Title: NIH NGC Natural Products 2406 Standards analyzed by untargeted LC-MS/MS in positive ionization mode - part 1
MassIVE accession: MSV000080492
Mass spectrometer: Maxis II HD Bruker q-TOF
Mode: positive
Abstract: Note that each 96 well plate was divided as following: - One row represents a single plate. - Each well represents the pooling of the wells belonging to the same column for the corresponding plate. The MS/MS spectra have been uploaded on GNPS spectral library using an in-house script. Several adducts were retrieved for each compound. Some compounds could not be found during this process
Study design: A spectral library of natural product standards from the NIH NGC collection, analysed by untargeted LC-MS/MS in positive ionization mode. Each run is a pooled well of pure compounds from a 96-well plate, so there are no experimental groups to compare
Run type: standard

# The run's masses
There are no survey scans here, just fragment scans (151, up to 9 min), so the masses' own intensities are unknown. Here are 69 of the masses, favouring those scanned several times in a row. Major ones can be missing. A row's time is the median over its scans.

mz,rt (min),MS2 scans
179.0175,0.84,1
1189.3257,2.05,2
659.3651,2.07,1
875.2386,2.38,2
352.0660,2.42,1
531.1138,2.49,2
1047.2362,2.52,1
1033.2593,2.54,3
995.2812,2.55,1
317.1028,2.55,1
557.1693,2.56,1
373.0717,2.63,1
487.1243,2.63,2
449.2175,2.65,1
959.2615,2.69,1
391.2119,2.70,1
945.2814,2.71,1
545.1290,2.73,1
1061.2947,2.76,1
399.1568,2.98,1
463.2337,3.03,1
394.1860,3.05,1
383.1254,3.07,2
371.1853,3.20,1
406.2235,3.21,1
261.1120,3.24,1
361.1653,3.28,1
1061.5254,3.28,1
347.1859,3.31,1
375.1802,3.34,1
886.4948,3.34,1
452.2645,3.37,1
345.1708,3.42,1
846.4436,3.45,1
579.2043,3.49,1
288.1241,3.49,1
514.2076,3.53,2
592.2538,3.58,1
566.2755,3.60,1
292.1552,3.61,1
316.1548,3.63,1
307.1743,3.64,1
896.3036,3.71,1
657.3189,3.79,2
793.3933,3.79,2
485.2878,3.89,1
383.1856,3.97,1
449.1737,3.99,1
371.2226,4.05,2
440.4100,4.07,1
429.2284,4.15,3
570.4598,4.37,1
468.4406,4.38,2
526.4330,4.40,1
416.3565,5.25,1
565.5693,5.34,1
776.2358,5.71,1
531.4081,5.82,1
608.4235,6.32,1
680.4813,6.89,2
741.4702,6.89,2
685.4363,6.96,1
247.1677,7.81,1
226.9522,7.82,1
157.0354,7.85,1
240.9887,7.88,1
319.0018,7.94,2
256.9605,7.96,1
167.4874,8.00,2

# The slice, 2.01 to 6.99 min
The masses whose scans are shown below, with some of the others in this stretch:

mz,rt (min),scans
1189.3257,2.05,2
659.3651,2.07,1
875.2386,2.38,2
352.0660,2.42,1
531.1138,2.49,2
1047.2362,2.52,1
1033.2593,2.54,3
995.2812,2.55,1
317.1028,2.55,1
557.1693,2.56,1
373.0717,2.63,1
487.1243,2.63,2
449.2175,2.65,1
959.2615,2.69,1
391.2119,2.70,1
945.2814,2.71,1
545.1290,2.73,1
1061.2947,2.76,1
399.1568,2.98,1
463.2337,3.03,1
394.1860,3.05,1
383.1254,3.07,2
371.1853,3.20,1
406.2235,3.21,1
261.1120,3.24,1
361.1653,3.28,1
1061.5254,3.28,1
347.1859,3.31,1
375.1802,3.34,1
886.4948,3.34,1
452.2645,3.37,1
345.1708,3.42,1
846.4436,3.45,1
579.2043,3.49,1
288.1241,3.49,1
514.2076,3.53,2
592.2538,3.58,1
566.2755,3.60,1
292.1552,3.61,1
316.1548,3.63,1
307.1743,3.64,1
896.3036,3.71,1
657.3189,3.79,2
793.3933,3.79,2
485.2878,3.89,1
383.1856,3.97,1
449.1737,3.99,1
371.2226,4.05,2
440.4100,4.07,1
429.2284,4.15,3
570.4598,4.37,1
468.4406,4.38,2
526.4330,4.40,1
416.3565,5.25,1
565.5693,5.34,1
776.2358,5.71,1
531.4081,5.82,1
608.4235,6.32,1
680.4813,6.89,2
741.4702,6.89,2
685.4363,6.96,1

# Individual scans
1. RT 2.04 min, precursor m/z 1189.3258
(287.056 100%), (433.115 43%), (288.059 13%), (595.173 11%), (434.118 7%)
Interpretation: Ion formula C54H61O30+; adduct and structure open. Confidence 0.99. Class: Flavonoids.
Assigned peaks: 287.056 C15H11O6+

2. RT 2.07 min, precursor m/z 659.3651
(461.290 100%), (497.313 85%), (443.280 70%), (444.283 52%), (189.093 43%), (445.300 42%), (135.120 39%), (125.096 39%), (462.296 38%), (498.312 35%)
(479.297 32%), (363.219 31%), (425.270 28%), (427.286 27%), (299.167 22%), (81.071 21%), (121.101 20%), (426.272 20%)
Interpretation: Tentative composition C33H55O13+. Confidence 0.57.
Ranked candidates for C33H54O13 [M+H]+: CC(C)(O)CCC(OC1OC(CO)C(O)C(O)C1O)C(C)(O)C1CCC2(O)C3=CC(=O)C4CC(O)C(O)C(O)C4(C)C3CCC12C (0.39); not listed (0.61)
Assigned peaks: 81.071 C6H9+; 121.101 C9H13+; 125.096 C8H13O+; 189.093 C12H13O2+; 363.219 C21H31O5+; 425.270 C20H41O9+; 427.286 C20H43O9+; 445.300 C27H41O5+; 461.290 C27H41O6+; 479.297 C27H43O7+; 497.313 C27H45O8+

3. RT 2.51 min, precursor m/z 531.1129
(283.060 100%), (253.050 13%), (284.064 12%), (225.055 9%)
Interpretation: Tentatively O=C(O)CC(=O)OCC1OC(Oc2ccc3c(=O)c(-c4ccc5c(c4)OCO5)coc3c2)C(O)C(O)C1O or a related isomer (C25H22O13, [M+H]+). Confidence 0.70. Class: Isoflavonoids.
Assigned peaks: 225.055 C14H9O3+; 253.050 C15H9O4+; 283.060 C16H11O5+

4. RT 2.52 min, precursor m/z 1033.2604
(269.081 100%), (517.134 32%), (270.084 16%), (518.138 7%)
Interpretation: Ion formula C50H49O24+; adduct and structure open. Confidence 0.99. Class: Isoflavonoids.
Assigned peaks: 269.081 C16H13O4+

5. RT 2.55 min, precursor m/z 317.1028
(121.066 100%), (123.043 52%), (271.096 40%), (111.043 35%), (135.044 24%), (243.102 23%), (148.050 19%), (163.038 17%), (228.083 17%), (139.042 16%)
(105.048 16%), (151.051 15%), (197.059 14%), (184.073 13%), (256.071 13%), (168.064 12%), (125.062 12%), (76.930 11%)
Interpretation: Ion C17H17O6+, likely [M+H]+ of C17H16O6; structure open. Confidence 0.96.
Assigned peaks: 111.043 C6H7O2+; 121.066 C8H9O+; 123.043 C7H7O2+; 135.044 C8H7O2+; 163.038 C9H7O3+; 197.059 C13H9O2+; 243.102 C15H15O3+ (loss of C2H2O3); 271.096 C16H15O4+ (loss of CH2O2)

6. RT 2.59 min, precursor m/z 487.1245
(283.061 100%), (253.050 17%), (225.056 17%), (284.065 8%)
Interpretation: Tentatively CC(=O)OCC1OC(Oc2ccc3c(=O)c(-c4ccc5c(c4)OCO5)coc3c2)C(O)C(O)C1O or a related isomer (C24H22O11, [M+H]+). Confidence 0.52. Class: Isoflavonoids.
Ranked candidates for C24H22O11 [M+H]+: CC(=O)OCC1OC(Oc2ccc3c(=O)c(-c4ccc5c(c4)OCO5)coc3c2)C(O)C(O)C1O (0.17); not listed (0.83)
Assigned peaks: 225.056 C14H9O3+; 253.050 C15H9O4+; 283.061 C16H11O5+

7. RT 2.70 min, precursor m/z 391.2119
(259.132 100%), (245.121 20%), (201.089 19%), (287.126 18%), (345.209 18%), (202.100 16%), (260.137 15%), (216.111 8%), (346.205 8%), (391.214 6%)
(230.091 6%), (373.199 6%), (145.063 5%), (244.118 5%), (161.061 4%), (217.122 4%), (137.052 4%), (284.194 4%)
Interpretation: Ion C22H31O6+, likely [M+H]+ of C22H30O6; structure open. Confidence 0.88.
Assigned peaks: 145.063 C10H9O+; 161.061 C10H9O2+; 201.089 C13H13O2+; 259.132 C16H19O3+; 287.126 C17H19O4+; 345.209 C21H29O4+ (loss of CH2O2); 373.199 C22H29O5+ (loss of H2O); 391.214 C22H31O6+ precursor

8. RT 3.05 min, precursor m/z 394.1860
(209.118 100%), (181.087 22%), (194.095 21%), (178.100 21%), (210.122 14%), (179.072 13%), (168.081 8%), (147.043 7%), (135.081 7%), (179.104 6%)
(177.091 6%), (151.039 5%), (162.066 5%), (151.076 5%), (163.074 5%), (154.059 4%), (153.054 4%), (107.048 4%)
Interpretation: Ion formula C20H28NO7+; adduct and structure open. Confidence 0.94. Class: Benzene and substituted derivatives.
Assigned peaks: 135.081 C9H11O+; 147.043 C9H7O2+; 151.039 C8H7O3+; 151.076 C9H11O2+; 153.054 C8H9O3+; 163.074 C10H11O2+; 168.081 C12H10N+; 177.091 C11H13O2+; 181.087 C10H13O3+; 194.095 C14H12N+; 209.118 C12H17O3+

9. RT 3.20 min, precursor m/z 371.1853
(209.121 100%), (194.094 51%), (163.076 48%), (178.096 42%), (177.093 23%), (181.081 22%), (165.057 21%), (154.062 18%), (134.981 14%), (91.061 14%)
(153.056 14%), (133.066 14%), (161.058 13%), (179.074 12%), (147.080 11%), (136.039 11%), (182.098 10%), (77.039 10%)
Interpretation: Ion formula C22H27O5+; adduct and structure open. Some main peaks are unassigned, so the spectrum may be mixed.

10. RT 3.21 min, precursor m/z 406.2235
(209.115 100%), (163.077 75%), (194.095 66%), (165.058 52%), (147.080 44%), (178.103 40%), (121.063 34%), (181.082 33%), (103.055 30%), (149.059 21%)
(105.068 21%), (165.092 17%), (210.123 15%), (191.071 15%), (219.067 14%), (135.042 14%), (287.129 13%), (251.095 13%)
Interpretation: Ion formula C22H32NO6+; adduct and structure open. Confidence 0.99.
Assigned peaks: 103.055 C8H7+; 121.063 C8H9O+; 135.042 C8H7O2+; 147.080 C10H11O+; 149.059 C9H9O2+; 165.092 C10H13O2+; 191.071 C11H11O3+; 194.095 C14H12N+; 209.115 C12H17O3+; 287.129 C17H19O4+

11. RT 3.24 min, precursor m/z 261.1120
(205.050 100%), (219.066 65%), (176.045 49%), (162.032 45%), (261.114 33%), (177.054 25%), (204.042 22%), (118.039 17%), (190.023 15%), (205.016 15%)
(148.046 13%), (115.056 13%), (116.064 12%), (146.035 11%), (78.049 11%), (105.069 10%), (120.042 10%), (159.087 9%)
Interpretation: Tentatively 8-hydroxy-7-methoxy-3-(2-methylbut-3-en-2-yl)chromen-2-one, C=CC(C)(C)c1cc2ccc(OC)c(O)c2oc1=O or a related isomer (C15H16O4, [M+H]+). Confidence 0.56.
Ranked candidates for C15H16O4 [M+H]+: 8-hydroxy-7-methoxy-3-(2-methylbut-3-en-2-yl)chromen-2-one, C=CC(C)(C)c1cc2ccc(OC)c(O)c2oc1=O (0.37); 3-(1,1-dimethylallyl)-7-hydroxy-8-methoxycoumarin, C=CC(C)(C)c1cc2ccc(O)c(OC)c2oc1=O (0.25); 3-(1',1'-dimethyl-allyl)-6-hydroxy-7-methoxy-coumarin, C=CC(C)(C)c1cc2cc(O)c(OC)cc2oc1=O (0.04); 3-(1,1-Dimethylallyl)scopoletin, C=CC(C)(C)c1cc2cc(OC)c(O)cc2oc1=O (0.04); not listed (0.30)
Assigned peaks: 105.069 C8H9+; 177.054 C10H9O3+ (loss of C5H8O); 205.050 C11H9O4+ (loss of C4H8); 219.066 C12H11O4+ (loss of C3H6); 261.114 C15H17O4+ precursor

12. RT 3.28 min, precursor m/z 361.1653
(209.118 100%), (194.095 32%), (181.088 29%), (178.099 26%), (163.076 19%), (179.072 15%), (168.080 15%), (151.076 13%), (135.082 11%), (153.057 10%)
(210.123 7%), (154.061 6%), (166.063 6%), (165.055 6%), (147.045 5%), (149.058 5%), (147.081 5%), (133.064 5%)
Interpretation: Tentatively COc1cc(C=O)ccc1OC(C)Cc1cc(OC)c(OC)c(OC)c1 or a related isomer (C20H24O6, [M+H]+). Confidence 0.56. Class: Benzene and substituted derivatives.
Ranked candidates for C20H24O6 [M+H]+: COc1cc(C=O)ccc1OC(C)Cc1cc(OC)c(OC)c(OC)c1 (0.44); not listed (0.56)
Assigned peaks: 133.064 C9H9O+; 135.082 C9H11O+; 147.045 C9H7O2+; 147.081 C10H11O+; 151.076 C9H11O2+; 163.076 C10H11O2+; 165.055 C9H9O3+; 179.072 C10H11O3+; 181.088 C10H13O3+; 209.118 C12H17O3+

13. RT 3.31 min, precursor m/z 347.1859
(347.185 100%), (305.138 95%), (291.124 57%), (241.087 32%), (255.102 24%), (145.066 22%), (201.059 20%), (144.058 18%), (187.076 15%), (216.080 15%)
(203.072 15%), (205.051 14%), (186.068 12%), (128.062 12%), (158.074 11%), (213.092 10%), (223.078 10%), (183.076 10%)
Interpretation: C20H26O5, seen as [M+H]+; assigned to Swietenocoumarin I, C=CC(C)(C)c1cc2cc(CC(O)C(C)(C)O)c(OC)cc2oc1=O. Confidence 0.91. Class: Coumarins and derivatives.
Ranked candidates for C20H26O5 [M+H]+: Swietenocoumarin I, C=CC(C)(C)c1cc2cc(CC(O)C(C)(C)O)c(OC)cc2oc1=O (0.91); not listed (0.09)
Assigned peaks: 145.066 C10H9O+; 187.076 C12H11O2+; 203.072 C12H11O3+; 205.051 C11H9O4+; 213.092 C14H13O2+; 291.124 C16H19O5+ (loss of C4H8); 305.138 C17H21O5+ (loss of C3H6); 347.185 C20H27O5+ precursor

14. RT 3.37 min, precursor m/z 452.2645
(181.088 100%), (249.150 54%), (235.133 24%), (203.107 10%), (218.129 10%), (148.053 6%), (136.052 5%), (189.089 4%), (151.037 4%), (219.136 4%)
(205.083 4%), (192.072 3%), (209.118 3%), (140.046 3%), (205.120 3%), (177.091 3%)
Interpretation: Ion formula C24H38NO7+; adduct and structure open. Confidence 0.97.
Assigned peaks: 189.089 C12H13O2+; 203.107 C13H15O2+; 235.133 C14H19O3+; 249.150 C15H21O3+

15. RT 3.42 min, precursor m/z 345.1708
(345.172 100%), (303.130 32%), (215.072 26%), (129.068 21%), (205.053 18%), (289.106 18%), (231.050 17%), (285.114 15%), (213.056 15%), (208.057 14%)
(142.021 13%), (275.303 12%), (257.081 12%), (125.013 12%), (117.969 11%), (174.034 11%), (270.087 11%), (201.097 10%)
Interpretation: Ion formula C20H25O5+; adduct and structure open. A better scan would help confirm this.

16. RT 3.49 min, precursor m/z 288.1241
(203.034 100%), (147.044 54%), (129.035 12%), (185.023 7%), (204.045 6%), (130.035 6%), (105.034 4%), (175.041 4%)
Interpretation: Tentatively Imperatorin, CC(C)=CCOc1c2occc2cc2ccc(=O)oc12 (C16H14O4, [M+NH4]+). Confidence 0.61. Class: Coumarins and derivatives.
Ranked candidates for C16H14O4 [M+NH4]+: Imperatorin, CC(C)=CCOc1c2occc2cc2ccc(=O)oc12 (0.61); 9-(2-methylbut-3-en-2-yloxy)furo[3,2-g]chromen-7-one, C=CC(C)(C)Oc1c2occc2cc2ccc(=O)oc12 (0.11); isoimperatorin, CC(C)=CCOc1c2ccoc2cc2oc(=O)ccc12 (0.07); Lanatin, CC(C)=CCOc1cc2occc2c2oc(=O)ccc12 (0.06); not listed (0.15)
Assigned peaks: 105.034 C7H5O+; 129.035 C9H5O+; 147.044 C9H7O2+; 203.034 C11H7O4+ (loss of C5H11N)

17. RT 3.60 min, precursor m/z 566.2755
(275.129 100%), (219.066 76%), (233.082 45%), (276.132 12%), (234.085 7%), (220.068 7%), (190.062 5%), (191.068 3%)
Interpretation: Tentative composition C32H40NO8+. This ion alone may not settle the call. Confidence 0.56.
Assigned peaks: 219.066 C12H11O4+; 233.082 C13H13O4+; 275.129 C16H19O4+

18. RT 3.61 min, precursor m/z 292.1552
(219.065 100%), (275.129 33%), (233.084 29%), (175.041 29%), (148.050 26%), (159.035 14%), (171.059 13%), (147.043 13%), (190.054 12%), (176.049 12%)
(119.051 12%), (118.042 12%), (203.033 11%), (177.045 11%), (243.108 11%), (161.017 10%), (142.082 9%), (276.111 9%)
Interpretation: Tentative composition C16H22NO4+. Confidence 0.80.
Assigned peaks: 119.051 C8H7O+; 147.043 C9H7O2+; 175.041 C10H7O3+; 219.065 C12H11O4+ (loss of C4H11N); 275.129 C16H19O4+ (loss of NH3)

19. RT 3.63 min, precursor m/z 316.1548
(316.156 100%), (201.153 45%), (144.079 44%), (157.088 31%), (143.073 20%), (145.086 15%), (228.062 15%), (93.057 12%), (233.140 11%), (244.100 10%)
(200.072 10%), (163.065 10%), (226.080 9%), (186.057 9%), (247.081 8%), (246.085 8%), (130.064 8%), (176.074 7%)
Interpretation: Tentative composition C18H22NO4+. Confidence 0.58.
Ranked candidates for C18H21NO4 [M+H]+: CC1(C)OC(=O)C2(Cc3ccccc3N3CCCCC32)C(=O)O1 (0.43); not listed (0.57)
Assigned peaks: 130.064 C9H8N+; 144.079 C10H10N+; 145.086 C7H13O3+; 157.088 C8H13O3+; 200.072 C12H10NO2+; 316.156 C18H22NO4+ precursor

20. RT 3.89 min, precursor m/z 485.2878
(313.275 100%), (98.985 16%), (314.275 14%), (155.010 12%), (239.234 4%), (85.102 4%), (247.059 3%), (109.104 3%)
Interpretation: A weak lead: LPG 16:0, C22H45O9P, [M+H]+. Confidence 0.68.
Assigned peaks: 98.985 H4O4P+; 155.010 C3H8O5P+; 313.275 C19H37O3+

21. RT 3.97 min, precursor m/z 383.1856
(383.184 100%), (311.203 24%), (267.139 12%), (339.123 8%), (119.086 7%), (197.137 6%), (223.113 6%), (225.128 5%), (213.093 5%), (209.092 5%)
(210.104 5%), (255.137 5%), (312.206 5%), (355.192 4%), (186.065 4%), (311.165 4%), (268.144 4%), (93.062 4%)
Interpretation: Tentative composition C23H27O5+. Confidence 0.71. Class: Benzene and substituted derivatives. A better scan would help confirm this.
Assigned peaks: 119.086 C9H11+; 213.093 C14H13O2+; 223.113 C16H15O+; 225.128 C16H17O+; 255.137 C17H19O2+; 267.139 C18H19O2+; 311.165 C20H23O3+ (loss of C3H4O2); 311.203 C21H27O2+ (loss of C2O3); 339.123 C20H19O5+ (loss of C3H8); 355.192 C22H27O4+ (loss of CO); 383.184 C23H27O5+ precursor

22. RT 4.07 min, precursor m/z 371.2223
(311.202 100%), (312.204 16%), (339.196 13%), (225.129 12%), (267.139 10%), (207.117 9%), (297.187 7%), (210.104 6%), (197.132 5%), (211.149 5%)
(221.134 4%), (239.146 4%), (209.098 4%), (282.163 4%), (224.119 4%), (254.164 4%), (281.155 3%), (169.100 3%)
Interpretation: Tentative composition C23H31O4+. Confidence 0.76.
Ranked candidates for C23H30O4 [M+H]+: Sclerotiorin C, CCC(C)C=C(C)C=CC1=CC2=CC(=O)C3(C)OC(C)(OC)CC3C2=CO1 (0.15); not listed (0.85)
Assigned peaks: 197.132 C15H17+; 207.117 C16H15+; 209.098 C15H13O+; 211.149 C16H19+; 221.134 C17H17+; 225.129 C16H17O+; 239.146 C17H19O+; 267.139 C18H19O2+; 297.187 C20H25O2+ (loss of C3H6O2); 311.202 C21H27O2+ (loss of C2H4O2); 339.196 C22H27O3+ (loss of CH4O)

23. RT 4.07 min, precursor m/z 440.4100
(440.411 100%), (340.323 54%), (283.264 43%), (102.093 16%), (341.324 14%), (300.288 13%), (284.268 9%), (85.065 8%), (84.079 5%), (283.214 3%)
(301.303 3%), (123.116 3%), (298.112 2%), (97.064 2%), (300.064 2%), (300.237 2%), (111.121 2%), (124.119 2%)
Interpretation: Ion C27H54NO3+, likely [M+H]+ of C27H53NO3; structure open. Confidence 0.93.
Ranked candidates for C27H53NO3 [M+H]+: CCCCCCCCCCCCCCCC(=O)OCCN1C(C)(C)CC(O)CC1(C)C (in silico) (0.20); not listed (0.80)
Assigned peaks: 84.079 C5H10N+; 85.065 C5H9O+; 102.093 C5H12NO+; 123.116 C9H15+; 283.264 C18H35O2+; 300.288 C18H38NO2+; 340.323 C21H42NO2+; 440.411 C27H54NO3+ precursor

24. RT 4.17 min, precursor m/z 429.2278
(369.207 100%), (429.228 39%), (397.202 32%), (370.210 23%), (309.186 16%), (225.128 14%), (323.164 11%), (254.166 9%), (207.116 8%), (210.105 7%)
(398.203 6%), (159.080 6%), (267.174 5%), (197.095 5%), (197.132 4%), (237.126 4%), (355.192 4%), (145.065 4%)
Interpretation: Ion C25H33O6+, likely [M+H]+ of C25H32O6; structure open. A better scan would help confirm this. Confidence 0.83.
Assigned peaks: 159.080 C11H11O+; 197.095 C14H13O+; 207.116 C16H15+; 225.128 C16H17O+; 267.174 C19H23O+; 309.186 C21H25O2+; 323.164 C21H23O3+; 369.207 C23H29O4+ (loss of C2H4O2); 397.202 C24H29O5+ (loss of CH4O); 429.228 C25H33O6+ precursor

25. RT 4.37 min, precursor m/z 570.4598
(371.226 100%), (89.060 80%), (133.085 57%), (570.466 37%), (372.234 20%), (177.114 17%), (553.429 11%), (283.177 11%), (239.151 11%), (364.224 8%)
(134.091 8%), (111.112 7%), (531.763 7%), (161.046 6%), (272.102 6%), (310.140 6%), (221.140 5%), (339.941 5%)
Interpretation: Ion C29H64NO9+, likely [M+NH4]+ of C29H60O9; structure open. Confidence 0.92. Class: Organooxygen compounds.
Ranked candidates for C29H60O9 [M+NH4]+: CCCCCCCCCCCC(C)OCCOCCOCCOCCOCCOCCOCCOCCO (0.26); CCCCCCCCCCCCCOCCOCCOCCOCCOCCOCCOCCOCCO (0.14); CCCCCCCCCCC(CC)OCCOCCOCCOCCOCCOCCOCCOCCO (in silico) (0.04); CCCCCCC(CCCCCC)OCCOCCOCCOCCOCCOCCOCCOCCO (in silico) (0.03); not listed (0.53)
Assigned peaks: 89.060 C4H9O2+; 133.085 C6H13O3+; 161.046 C6H9O5+; 221.140 C10H21O5+; 239.151 C10H23O6+; 371.226 C16H35O9+; 553.429 C29H61O9+ (loss of NH3)

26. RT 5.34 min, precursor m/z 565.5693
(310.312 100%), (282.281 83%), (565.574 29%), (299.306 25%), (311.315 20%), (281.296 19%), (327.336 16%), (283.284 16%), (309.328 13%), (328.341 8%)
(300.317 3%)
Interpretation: Likely N-[2-(hexadecanoylamino)ethyl]octadecanamide, CCCCCCCCCCCCCCCCCC(=O)NCCNC(=O)CCCCCCCCCCCCCCC or a close isomer (C36H72N2O2, [M+H]+). Confidence 0.73. Class: Fatty Acyls.
Assigned peaks: 281.296 C18H37N2+; 282.281 C18H36NO+; 299.306 C18H39N2O+; 309.328 C20H41N2+; 310.312 C20H40NO+; 327.336 C20H43N2O+

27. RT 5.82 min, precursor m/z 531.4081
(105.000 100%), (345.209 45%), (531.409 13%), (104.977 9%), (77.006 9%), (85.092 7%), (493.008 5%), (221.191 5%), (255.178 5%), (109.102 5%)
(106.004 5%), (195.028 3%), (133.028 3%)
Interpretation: Ion C30H59O5S+, likely [M+H]+ of C30H58O5S; structure open. Confidence 0.93. Class: Carboxylic acids and derivatives.
Assigned peaks: 77.006 C2H5OS+; 105.000 C3H5O2S+; 109.102 C8H13+; 221.191 C15H25O+; 255.178 C15H27OS+; 345.209 C18H33O4S+; 531.409 C30H59O5S+ precursor

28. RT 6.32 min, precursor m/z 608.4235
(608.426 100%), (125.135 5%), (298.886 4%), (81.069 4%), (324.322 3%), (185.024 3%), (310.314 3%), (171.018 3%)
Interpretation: Tentative composition C36H60NNaO3P+. This ion alone may not settle the call.

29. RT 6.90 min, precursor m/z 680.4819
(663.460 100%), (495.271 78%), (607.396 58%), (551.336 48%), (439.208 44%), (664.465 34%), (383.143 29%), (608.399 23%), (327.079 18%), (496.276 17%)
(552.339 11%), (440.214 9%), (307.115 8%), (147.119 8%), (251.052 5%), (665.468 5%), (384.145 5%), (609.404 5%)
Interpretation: Likely Tris(2,4-di-tert-butylphenyl)phosphate, CC(C)(C)c1ccc(OP(=O)(Oc2ccc(C(C)(C)C)cc2C(C)(C)C)Oc2ccc(C(C)(C)C)cc2C(C)(C)C)c(C(C)(C)C)c1 (C42H63O4P, [M+NH4]+). Confidence 0.84. Class: Organic phosphoric acids and derivatives.
Ranked candidates for C42H63O4P [M+NH4]+: Tris(2,4-di-tert-butylphenyl)phosphate, CC(C)(C)c1ccc(OP(=O)(Oc2ccc(C(C)(C)C)cc2C(C)(C)C)Oc2ccc(C(C)(C)C)cc2C(C)(C)C)c(C(C)(C)C)c1 (0.84); not listed (0.16)
Assigned peaks: 307.115 C23H15O+; 383.143 C22H24O4P+; 439.208 C26H32O4P+; 495.271 C30H40O4P+; 607.396 C38H56O4P+ (loss of C4H11N); 663.460 C42H64O4P+ (loss of NH3)

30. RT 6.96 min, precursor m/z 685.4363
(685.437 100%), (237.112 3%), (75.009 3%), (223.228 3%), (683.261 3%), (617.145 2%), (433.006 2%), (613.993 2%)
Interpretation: Elutes with scan 29, and the two masses fit one molecule, C42H63O4P, as [M+NH4]+ there and [M+Na]+ here. So this ion is probably C42H63NaO4P+.

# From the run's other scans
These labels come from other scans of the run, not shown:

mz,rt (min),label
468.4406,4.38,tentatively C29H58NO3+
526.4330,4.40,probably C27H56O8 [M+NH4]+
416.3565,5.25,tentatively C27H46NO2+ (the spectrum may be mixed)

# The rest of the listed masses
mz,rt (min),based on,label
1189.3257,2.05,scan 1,C54H61O30+
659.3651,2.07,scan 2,tentatively C33H55O13+
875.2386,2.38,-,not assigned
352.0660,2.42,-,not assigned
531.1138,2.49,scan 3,"tentatively O=C(O)CC(=O)OCC1OC(Oc2ccc3c(=O)c(-c4ccc5c(c4)OCO5)coc3c2)C(O)C(O)C1O or an isomer, C25H22O13 [M+H]+"
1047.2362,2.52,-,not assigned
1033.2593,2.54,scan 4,C50H49O24+
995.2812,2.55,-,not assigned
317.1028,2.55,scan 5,probably C17H16O6 [M+H]+
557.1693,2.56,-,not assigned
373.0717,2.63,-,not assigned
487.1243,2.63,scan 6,"tentatively CC(=O)OCC1OC(Oc2ccc3c(=O)c(-c4ccc5c(c4)OCO5)coc3c2)C(O)C(O)C1O or an isomer, C24H22O11 [M+H]+"
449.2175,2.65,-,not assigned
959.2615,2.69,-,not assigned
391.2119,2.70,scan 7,probably C22H30O6 [M+H]+
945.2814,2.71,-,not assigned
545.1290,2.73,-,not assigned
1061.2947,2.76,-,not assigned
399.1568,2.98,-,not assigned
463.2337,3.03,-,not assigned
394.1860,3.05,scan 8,C20H28NO7+
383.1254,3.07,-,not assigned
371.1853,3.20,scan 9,probably C22H27O5+ (the spectrum may be mixed)
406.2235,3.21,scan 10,C22H32NO6+
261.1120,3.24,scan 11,"tentatively 8-hydroxy-7-methoxy-3-(2-methylbut-3-en-2-yl)chromen-2-one or an isomer, C15H16O4 [M+H]+"
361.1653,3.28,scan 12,"tentatively COc1cc(C=O)ccc1OC(C)Cc1cc(OC)c(OC)c(OC)c1 or an isomer, C20H24O6 [M+H]+"
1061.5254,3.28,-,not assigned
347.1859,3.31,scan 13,"Swietenocoumarin I, C20H26O5 [M+H]+"
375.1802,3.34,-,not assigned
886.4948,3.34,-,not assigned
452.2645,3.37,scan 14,C24H38NO7+
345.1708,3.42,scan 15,probably C20H25O5+
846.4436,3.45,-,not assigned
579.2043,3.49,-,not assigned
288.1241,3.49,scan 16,"tentatively Imperatorin, C16H14O4 [M+NH4]+"
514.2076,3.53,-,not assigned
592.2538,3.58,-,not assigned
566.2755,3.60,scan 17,tentatively C32H40NO8+
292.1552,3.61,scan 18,tentatively C16H22NO4+
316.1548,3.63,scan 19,tentatively C18H22NO4+
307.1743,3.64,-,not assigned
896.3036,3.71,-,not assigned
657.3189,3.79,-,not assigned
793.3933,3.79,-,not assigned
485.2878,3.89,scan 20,"tentatively LPG 16:0, C22H45O9P [M+H]+"
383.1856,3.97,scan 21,tentatively C23H27O5+
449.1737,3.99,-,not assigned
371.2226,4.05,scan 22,tentatively C23H31O4+
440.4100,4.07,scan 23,probably C27H53NO3 [M+H]+
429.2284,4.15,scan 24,probably C25H32O6 [M+H]+
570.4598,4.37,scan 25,probably C29H60O9 [M+NH4]+
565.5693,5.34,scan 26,"likely N-[2-(hexadecanoylamino)ethyl]octadecanamide or an isomer, C36H72N2O2 [M+H]+, usually a lab contaminant"
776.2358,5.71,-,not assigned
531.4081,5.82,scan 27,probably C30H58O5S [M+H]+
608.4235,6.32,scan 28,tentatively C36H60NNaO3P+
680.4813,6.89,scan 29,"likely Tris(2,4-di-tert-butylphenyl)phosphate, C42H63O4P [M+NH4]+, usually a lab contaminant"
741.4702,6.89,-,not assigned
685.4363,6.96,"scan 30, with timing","probably [M+Na]+ of the molecule that gives 680.4813 (likely Tris(2,4-di-tert-butylphenyl)phosphate), usually a lab contaminant"

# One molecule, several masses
- At 6.89 min, 2 masses probably come from one molecule, likely Tris(2,4-di-tert-butylphenyl)phosphate (C42H63O4P), usually a lab contaminant: 680.4813 [M+NH4]+ and 685.4363 [M+Na]+.